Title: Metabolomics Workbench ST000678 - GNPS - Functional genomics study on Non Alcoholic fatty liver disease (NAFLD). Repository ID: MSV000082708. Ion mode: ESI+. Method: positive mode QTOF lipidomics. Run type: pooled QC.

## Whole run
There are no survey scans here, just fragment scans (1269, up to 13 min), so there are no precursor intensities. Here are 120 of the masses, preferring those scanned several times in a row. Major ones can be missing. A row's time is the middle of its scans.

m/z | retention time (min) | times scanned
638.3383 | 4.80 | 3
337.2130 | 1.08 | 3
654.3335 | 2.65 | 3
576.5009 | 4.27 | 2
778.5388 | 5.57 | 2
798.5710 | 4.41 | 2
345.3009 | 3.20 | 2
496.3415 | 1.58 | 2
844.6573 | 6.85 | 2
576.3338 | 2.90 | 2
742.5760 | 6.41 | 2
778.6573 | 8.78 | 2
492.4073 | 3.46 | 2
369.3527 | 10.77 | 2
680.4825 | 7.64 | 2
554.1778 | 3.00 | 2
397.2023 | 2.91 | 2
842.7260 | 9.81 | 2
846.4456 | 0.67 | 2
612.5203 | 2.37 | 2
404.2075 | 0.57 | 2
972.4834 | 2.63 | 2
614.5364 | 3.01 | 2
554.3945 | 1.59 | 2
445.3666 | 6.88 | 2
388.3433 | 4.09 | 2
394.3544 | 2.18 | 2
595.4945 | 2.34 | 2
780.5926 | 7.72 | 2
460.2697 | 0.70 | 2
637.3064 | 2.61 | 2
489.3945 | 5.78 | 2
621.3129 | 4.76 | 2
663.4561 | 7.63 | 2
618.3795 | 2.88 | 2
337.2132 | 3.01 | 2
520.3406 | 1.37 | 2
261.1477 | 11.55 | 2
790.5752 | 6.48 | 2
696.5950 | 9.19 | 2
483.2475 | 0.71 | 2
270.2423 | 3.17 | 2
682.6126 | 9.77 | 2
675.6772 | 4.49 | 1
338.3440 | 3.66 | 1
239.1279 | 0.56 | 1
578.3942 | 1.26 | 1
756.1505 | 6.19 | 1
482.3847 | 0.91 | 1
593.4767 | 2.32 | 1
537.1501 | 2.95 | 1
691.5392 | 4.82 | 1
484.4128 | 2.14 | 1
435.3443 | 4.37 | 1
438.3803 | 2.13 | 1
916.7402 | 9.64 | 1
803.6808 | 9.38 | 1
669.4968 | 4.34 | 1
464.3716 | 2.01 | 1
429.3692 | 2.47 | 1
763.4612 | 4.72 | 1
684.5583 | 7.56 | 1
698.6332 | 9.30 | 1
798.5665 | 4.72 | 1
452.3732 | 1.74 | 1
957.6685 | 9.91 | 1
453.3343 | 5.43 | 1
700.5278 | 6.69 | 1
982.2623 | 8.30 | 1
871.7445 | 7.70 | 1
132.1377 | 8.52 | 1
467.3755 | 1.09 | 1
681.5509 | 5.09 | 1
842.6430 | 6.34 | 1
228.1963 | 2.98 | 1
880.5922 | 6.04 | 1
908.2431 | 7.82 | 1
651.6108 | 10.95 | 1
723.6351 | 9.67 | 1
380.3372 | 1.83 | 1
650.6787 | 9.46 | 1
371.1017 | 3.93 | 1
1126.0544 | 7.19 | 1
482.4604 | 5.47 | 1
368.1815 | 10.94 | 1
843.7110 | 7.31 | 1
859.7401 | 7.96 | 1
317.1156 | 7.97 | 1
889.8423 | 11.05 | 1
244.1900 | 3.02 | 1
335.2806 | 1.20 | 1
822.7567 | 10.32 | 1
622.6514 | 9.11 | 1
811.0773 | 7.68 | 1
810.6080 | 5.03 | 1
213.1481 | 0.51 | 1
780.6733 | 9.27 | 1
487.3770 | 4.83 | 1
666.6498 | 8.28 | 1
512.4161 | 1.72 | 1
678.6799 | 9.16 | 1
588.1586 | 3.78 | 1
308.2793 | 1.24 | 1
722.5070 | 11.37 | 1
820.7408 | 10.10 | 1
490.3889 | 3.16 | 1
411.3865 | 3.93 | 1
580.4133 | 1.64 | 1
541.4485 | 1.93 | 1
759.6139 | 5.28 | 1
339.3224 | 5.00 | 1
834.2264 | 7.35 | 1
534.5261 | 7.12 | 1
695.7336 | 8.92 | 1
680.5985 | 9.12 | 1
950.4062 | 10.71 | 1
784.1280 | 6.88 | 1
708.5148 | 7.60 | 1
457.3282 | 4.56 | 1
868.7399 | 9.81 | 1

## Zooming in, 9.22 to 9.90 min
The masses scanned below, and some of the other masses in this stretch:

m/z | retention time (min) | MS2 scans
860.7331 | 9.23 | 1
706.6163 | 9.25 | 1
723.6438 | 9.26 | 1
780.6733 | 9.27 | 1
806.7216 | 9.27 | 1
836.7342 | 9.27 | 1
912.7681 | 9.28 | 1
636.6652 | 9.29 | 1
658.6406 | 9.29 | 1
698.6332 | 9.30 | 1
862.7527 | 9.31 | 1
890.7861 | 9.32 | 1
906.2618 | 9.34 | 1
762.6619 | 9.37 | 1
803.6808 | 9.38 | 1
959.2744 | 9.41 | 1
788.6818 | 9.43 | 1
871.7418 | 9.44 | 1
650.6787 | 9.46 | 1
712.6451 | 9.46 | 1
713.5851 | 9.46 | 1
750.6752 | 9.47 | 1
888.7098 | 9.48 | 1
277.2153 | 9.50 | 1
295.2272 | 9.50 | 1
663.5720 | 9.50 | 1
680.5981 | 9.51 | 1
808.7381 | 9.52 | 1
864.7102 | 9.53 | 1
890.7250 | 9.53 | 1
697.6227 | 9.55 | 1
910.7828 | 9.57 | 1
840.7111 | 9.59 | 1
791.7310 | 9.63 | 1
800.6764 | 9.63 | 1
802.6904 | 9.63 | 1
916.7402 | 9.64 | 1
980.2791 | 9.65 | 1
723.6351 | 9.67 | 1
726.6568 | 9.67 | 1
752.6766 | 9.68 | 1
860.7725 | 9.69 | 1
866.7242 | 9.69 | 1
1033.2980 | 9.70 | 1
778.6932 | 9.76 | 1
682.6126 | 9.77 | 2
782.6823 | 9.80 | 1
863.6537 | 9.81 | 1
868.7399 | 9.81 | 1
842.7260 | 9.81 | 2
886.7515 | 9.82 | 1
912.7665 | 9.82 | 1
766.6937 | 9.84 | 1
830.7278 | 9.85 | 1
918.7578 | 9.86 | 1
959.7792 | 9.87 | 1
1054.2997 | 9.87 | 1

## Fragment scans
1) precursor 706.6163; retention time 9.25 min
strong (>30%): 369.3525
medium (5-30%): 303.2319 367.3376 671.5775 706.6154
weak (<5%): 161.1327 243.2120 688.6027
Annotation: Lipid CE 20:4;O (C47H76O3, [M+NH4]+); chains and positions are not fixed. Confidence 0.99.
Assigned peaks: 303.2319 C20H31O2+; 367.3376 C27H43+; 369.3525 C27H45+; 671.5775 C47H75O2+ (H2O + NH3 lost); 706.6154 C47H80NO3+ (precursor)

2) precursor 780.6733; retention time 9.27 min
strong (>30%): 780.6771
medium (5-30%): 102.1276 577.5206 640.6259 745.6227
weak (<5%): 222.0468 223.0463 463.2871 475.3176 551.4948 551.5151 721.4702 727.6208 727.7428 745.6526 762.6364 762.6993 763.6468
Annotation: Mass differences fit NH3 to 763.6468. Fragments with one fitting formula: 102.1276 C6H16N+. No confident formula. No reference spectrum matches.

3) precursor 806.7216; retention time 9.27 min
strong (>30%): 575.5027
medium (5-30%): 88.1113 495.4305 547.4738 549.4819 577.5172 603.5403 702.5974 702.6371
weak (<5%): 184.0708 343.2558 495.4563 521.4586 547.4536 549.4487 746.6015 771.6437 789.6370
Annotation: Likely formula C50H92O6 ([M+NH4]+, ion C50H96NO6+). Confidence 0.95. Class: Glycerolipids.
Assigned peaks: 521.4586 C33H61O4+; 547.4738 C35H63O4+; 575.5027 C37H67O4+; 577.5172 C37H69O4+; 702.6371 C45H84NO4+ (C5H12O2 lost)

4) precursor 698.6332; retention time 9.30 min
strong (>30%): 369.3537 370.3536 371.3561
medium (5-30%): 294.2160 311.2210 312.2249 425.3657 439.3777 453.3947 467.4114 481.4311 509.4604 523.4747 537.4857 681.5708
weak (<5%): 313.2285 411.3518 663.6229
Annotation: The ion is best explained as C42H84NO6+.
Assigned peaks: 311.2210 C18H31O4+; 371.3561 C26H45N+•; 439.3777 C27H51O4+; 453.3947 C28H53O4+; 467.4114 C29H55O4+; 523.4747 C33H63O4+ (C9H21NO2 lost); 537.4857 C34H65O4+ (C8H19NO2 lost)

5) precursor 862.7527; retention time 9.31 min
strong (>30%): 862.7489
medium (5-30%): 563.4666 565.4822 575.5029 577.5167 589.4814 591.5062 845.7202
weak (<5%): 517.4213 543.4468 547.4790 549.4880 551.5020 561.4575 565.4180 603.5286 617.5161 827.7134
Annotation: Composition C53H100NO7+; not identified further. Confidence 1.00. Class: Glycerolipids.
Assigned peaks: 517.4213 C33H57O4+; 549.4880 C35H65O4+; 551.5020 C35H67O4+; 563.4666 C35H63O5+; 565.4822 C35H65O5+; 575.5029 C37H67O4+; 577.5167 C37H69O4+; 589.4814 C37H65O5+; 617.5161 C39H69O5+; 827.7134 C53H95O6+ (H2O + NH3 lost); 845.7202 C53H97O7+ (NH3 lost); 862.7489 C53H100NO7+ (precursor)

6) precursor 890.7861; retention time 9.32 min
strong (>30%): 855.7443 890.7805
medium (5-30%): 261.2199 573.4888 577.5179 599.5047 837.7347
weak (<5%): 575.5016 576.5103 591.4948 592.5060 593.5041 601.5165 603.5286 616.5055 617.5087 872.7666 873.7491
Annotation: Likely formula C55H100O7 ([M+NH4]+, ion C55H104NO7+). Confidence 0.99.
Assigned peaks: 261.2199 C18H29O+; 573.4888 C37H65O4+; 577.5179 C37H69O4+; 837.7347 C55H97O5+ (2 H2O + NH3 lost); 855.7443 C55H99O6+ (H2O + NH3 lost); 890.7805 C55H104NO7+ (precursor)

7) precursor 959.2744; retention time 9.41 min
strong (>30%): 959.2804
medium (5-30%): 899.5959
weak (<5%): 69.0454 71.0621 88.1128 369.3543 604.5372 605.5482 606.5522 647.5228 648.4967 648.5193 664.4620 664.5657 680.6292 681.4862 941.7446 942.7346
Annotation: Fragments with one fitting formula: 88.1128 C5H14N+, 69.0454 C3H5N2+. No confident formula. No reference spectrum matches.

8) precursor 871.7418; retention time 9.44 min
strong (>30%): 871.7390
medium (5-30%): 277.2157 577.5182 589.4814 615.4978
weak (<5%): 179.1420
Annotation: Best ion formula, uncertain: C55H99O7+.
Assigned peaks: 277.2157 C18H29O2+; 577.5182 C37H69O4+; 589.4814 C37H65O5+; 615.4978 C39H67O5+; 871.7390 C55H99O7+ (precursor)

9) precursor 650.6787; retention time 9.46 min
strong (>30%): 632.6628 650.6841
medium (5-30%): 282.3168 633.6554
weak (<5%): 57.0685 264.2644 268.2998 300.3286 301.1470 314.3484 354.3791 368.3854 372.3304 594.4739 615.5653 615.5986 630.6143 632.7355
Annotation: Likely formula C43H87NO2 ([M+H]+, ion C43H88NO2+). A better scan would help confirm this. Confidence 0.77.
Possible structures for C43H87NO2 [M+H]+ (probability): CCCCCCCCCCCCCCCCCCCCCCCC(=O)NC(CC)C(O)CCCCCCCCCCCCCCC (in silico): 0.06; CCCCCCCCCCCCCCCCCCCCCCCC(=O)NC(C)C(O)CCCCCCCCCCCCCCCC (in silico): 0.05; not listed: 0.89
Assigned peaks: 268.2998 C18H38N+; 282.3168 C19H40N+; 633.6554 C43H85O2+ (NH3 lost); 650.6841 C43H88NO2+ (precursor)

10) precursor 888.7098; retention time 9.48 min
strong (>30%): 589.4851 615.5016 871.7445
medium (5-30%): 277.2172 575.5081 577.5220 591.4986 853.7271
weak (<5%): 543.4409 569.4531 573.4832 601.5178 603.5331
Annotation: Composition C57H94NO6+; not identified further. Confidence 0.98.
Assigned peaks: 277.2172 C18H29O2+; 569.4531 C37H61O4+; 591.4986 C37H67O5+

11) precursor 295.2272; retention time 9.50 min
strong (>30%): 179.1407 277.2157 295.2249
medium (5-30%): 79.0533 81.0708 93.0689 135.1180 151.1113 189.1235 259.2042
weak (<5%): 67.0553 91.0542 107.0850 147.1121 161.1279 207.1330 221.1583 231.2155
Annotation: Likely formula C18H30O3 ([M+H]+, ion C18H31O3+). Confidence 0.91.
Assigned peaks: 79.0533 C6H7+; 81.0708 C6H9+; 91.0542 C7H7+; 93.0689 C7H9+; 107.0850 C8H11+ (C10H20O3 lost); 151.1113 C10H15O+ (C8H16O2 lost); 259.2042 C18H27O+ (2 H2O lost); 277.2157 C18H29O2+ (H2O lost); 295.2249 C18H31O3+ (precursor)

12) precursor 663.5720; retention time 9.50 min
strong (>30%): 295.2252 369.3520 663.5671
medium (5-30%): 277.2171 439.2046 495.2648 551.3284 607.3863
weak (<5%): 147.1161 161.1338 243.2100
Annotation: Likely formula C45H74O3 ([M+H]+, ion C45H75O3+). Confidence 0.97. Class: Steroids and steroid derivatives.
Assigned peaks: 277.2171 C18H29O2+; 295.2252 C18H31O3+; 369.3520 C27H45+; 663.5671 C45H75O3+ (precursor)

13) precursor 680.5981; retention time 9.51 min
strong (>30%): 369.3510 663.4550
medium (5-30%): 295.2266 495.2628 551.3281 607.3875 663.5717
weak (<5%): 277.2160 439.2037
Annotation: Comes out with scan 12, and the two masses fit one molecule, C45H74O3, as [M+H]+ there and [M+NH4]+ here. The ion is then C45H78NO3+.

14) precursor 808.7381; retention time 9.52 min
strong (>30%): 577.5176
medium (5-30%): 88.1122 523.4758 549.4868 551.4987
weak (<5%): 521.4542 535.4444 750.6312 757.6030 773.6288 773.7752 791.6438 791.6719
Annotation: Composition C50H98NO6+; not identified further. Confidence 0.96. Class: Glycerolipids.
Assigned peaks: 549.4868 C35H65O4+; 551.4987 C35H67O4+; 577.5176 C37H69O4+

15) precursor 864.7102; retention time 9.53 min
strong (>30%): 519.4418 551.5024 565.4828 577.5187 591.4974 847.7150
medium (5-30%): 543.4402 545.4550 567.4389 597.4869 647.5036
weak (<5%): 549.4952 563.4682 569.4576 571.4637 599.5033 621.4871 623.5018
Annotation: Best ion formula, uncertain: C55H94NO6+.
Assigned peaks: 519.4418 C33H59O4+; 543.4402 C35H59O4+; 545.4550 C35H61O4+; 551.5024 C35H67O4+; 565.4828 C35H65O5+; 567.4389 C37H59O4+; 569.4576 C37H61O4+; 577.5187 C37H69O4+; 591.4974 C37H67O5+; 597.4869 C39H65O4+; 599.5033 C39H67O4+; 647.5036 C43H67O4+

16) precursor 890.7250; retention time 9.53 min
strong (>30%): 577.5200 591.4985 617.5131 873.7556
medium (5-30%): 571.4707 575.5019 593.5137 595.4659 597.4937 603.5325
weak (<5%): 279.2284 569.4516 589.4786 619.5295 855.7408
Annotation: Best ion formula, uncertain: C57H96NO6+.
Assigned peaks: 571.4707 C37H63O4+; 575.5019 C37H67O4+; 577.5200 C37H69O4+; 591.4985 C37H67O5+; 593.5137 C37H69O5+; 603.5325 C39H71O4+; 617.5131 C39H69O5+

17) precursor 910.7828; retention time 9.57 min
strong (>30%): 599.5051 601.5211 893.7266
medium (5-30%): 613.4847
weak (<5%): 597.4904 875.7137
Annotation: Likely formula C58H100O6 ([M+NH4]+, ion C58H104NO6+). Confidence 0.78.
Assigned peaks: 599.5051 C39H67O4+; 601.5211 C39H69O4+; 613.4847 C39H65O5+

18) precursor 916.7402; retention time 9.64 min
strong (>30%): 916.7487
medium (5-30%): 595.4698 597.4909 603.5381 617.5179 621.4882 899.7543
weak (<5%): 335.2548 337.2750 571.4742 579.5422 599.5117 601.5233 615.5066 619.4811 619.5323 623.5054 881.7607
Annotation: The ion is best explained as C59H98NO6+.
Assigned peaks: 337.2750 C21H37O3+; 595.4698 C39H63O4+; 617.5179 C42H67NO2+•; 619.4811 C37H65NO6+•; 621.4882 C41H65O4+

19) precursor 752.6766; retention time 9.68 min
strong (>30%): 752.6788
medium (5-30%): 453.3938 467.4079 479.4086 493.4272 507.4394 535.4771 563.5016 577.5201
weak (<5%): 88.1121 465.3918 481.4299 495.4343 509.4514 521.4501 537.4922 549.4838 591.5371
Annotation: [M+NH4]+ of TG 43:1, C46H86O6 (rule-based lipid annotation). Only the total of carbons and double bonds is known.
Assigned peaks: 88.1121 C5H14N+; 453.3938 C28H53O4+; 465.3918 C29H53O4+; 467.4079 C29H55O4+; 479.4086 C30H55O4+; 493.4272 C31H57O4+; 507.4394 C32H59O4+; 549.4838 C35H65O4+; 563.5016 C36H67O4+ (C10H23NO2 lost); 577.5201 C37H69O4+ (C9H21NO2 lost); 591.5371 C38H71O4+ (C8H19NO2 lost); 752.6788 C46H90NO6+ (precursor)

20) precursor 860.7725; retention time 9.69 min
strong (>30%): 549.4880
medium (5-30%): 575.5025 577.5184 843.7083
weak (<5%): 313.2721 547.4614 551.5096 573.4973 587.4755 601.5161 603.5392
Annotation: Likely formula C54H98O6 ([M+NH4]+, ion C54H102NO6+). Confidence 0.94.
Assigned peaks: 549.4880 C35H65O4+; 575.5025 C37H67O4+; 577.5184 C37H69O4+

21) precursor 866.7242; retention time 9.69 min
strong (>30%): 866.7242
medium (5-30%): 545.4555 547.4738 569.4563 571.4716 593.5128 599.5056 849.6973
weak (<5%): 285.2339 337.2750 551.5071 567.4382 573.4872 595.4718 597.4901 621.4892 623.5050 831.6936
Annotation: Composition C55H96NO6+; not identified further. Confidence 0.99.
Assigned peaks: 337.2750 C21H37O3+; 545.4555 C35H61O4+; 567.4382 C37H59O4+; 569.4563 C37H61O4+; 571.4716 C37H63O4+; 573.4872 C37H65O4+; 593.5128 C37H69O5+; 595.4718 C39H63O4+; 597.4901 C39H65O4+; 599.5056 C39H67O4+; 621.4892 C41H65O4+; 623.5050 C41H67O4+; 849.6973 C55H93O6+ (NH3 lost); 866.7242 C55H96NO6+ (precursor)

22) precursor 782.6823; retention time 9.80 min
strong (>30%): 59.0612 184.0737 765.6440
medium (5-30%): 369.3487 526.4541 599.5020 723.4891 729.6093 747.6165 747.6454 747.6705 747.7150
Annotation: Mass differences fit H2O + NH3 to 747.6454. Fragments with one fitting formula: 59.0612 C2H7N2+. No confident formula. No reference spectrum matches.

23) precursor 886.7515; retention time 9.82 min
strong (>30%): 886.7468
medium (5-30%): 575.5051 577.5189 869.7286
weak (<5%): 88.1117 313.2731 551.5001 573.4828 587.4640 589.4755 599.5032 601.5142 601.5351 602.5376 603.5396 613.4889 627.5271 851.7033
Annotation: Best ion formula, uncertain: C55H100NO7+.
Assigned peaks: 551.5001 C35H67O4+; 573.4828 C37H65O4+; 575.5051 C37H67O4+; 577.5189 C37H69O4+; 599.5032 C39H67O4+; 601.5142 C39H69O4+; 601.5351 C36H73O6+; 886.7468 C55H100NO7+ (precursor)

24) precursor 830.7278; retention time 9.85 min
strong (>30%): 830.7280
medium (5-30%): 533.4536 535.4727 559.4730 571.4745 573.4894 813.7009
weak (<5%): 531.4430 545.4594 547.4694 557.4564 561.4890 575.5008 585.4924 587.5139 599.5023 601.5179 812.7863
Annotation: Composition C52H96NO6+; not identified further. Confidence 0.99.
Assigned peaks: 531.4430 C34H59O4+; 533.4536 C34H61O4+; 535.4727 C34H63O4+; 545.4594 C35H61O4+; 547.4694 C35H63O4+; 557.4564 C36H61O4+; 559.4730 C36H63O4+; 561.4890 C36H65O4+; 571.4745 C37H63O4+; 573.4894 C37H65O4+; 575.5008 C37H67O4+; 599.5023 C39H67O4+; 601.5179 C39H69O4+; 813.7009 C52H93O6+ (NH3 lost); 830.7280 C52H96NO6+ (precursor)

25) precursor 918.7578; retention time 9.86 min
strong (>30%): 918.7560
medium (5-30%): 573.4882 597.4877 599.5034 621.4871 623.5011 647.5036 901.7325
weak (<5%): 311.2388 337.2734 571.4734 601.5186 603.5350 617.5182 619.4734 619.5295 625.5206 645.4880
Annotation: triacylglycerol; TG 56:9; C59H96O6; [M+NH4]+. Sum composition; the individual chains are not resolved.
Assigned peaks: 337.2734 C21H37O3+; 571.4734 C37H63O4+; 573.4882 C37H65O4+; 597.4877 C39H65O4+; 599.5034 C39H67O4+; 601.5186 C39H69O4+; 603.5350 C39H71O4+; 619.4734 C41H63O4+; 619.5295 C39H71O5+; 621.4871 C41H65O4+; 623.5011 C41H67O4+; 645.4880 C43H65O4+; 647.5036 C43H67O4+; 901.7325 C59H97O6+ (NH3 lost); 918.7560 C59H100NO6+ (precursor)

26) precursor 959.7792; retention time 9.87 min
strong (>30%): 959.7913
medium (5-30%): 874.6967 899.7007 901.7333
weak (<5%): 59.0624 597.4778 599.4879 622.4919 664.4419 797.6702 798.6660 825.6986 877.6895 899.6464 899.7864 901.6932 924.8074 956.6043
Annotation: Best ion formula, uncertain: C61H103N2O6+. This ion alone may not settle the call. Confidence 0.62.
Assigned peaks: 597.4778 C41H61N2O+; 874.6967 C56H92NO6+ (C5H11N lost); 899.7007 C58H93NO6+•; 901.7333 C58H97N2O5+ (C3H6O lost)

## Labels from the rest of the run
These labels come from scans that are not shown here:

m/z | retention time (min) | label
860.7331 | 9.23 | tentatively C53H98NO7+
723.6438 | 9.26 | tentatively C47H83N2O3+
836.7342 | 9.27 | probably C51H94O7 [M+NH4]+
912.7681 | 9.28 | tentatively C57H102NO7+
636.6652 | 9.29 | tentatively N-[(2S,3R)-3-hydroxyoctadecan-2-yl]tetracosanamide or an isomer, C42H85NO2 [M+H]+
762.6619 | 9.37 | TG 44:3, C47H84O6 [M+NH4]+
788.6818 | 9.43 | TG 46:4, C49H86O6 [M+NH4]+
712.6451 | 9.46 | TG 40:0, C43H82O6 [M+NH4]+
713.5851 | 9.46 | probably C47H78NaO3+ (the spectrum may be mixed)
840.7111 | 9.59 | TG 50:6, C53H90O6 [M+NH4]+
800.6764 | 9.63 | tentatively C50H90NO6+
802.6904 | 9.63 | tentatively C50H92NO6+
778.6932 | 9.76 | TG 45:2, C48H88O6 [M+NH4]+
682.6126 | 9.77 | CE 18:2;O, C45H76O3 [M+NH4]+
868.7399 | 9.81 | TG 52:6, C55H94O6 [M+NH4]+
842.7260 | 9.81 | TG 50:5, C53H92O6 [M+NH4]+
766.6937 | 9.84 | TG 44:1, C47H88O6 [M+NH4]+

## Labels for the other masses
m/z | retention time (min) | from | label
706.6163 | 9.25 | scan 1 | CE 20:4;O, C47H76O3 [M+NH4]+
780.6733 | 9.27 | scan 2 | unlabelled
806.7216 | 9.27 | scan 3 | probably C50H92O6 [M+NH4]+
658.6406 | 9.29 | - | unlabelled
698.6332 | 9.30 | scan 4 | C42H84NO6+
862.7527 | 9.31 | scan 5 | C53H100NO7+
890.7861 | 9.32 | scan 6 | probably C55H100O7 [M+NH4]+
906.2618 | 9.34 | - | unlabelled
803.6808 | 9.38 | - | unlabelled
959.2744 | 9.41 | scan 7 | unlabelled
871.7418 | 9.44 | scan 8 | tentatively C55H99O7+
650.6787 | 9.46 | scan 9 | probably C43H87NO2 [M+H]+
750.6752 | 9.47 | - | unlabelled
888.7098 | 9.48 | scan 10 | C57H94NO6+
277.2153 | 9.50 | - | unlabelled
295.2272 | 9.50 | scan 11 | probably C18H30O3 [M+H]+
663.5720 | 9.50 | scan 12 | probably C45H74O3 [M+H]+
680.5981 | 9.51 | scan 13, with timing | probably [M+NH4]+ of the molecule that gives 663.5720 (C45H74O3)
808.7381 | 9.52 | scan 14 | C50H98NO6+
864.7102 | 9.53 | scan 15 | tentatively C55H94NO6+
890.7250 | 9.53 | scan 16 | tentatively C57H96NO6+
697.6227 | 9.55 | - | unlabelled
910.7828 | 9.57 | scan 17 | probably C58H100O6 [M+NH4]+
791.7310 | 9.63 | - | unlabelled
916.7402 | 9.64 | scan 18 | C59H98NO6+
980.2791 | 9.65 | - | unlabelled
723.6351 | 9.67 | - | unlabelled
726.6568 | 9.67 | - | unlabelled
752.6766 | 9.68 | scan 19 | TG 43:1, C46H86O6 [M+NH4]+
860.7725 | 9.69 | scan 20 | probably C54H98O6 [M+NH4]+
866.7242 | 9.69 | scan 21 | C55H96NO6+
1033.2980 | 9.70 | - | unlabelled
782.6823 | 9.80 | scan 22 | unlabelled
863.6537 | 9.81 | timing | probably [M+K]+ of the molecule that gives 842.7260 (TG 50:5)
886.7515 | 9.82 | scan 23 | tentatively C55H100NO7+
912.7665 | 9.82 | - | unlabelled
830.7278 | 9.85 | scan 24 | C52H96NO6+
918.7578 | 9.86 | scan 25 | TG 56:9, C59H96O6 [M+NH4]+
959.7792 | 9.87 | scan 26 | tentatively C61H103N2O6+
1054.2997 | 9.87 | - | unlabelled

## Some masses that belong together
- At 9.50 min, 2 masses probably come from one molecule, C45H74O3: 663.5720 [M+H]+ and 680.5981 [M+NH4]+.
- At 9.81 min, 2 masses probably come from one molecule, TG 50:5 (C53H92O6): 842.7260 [M+NH4]+ and 863.6537 [M+K]+.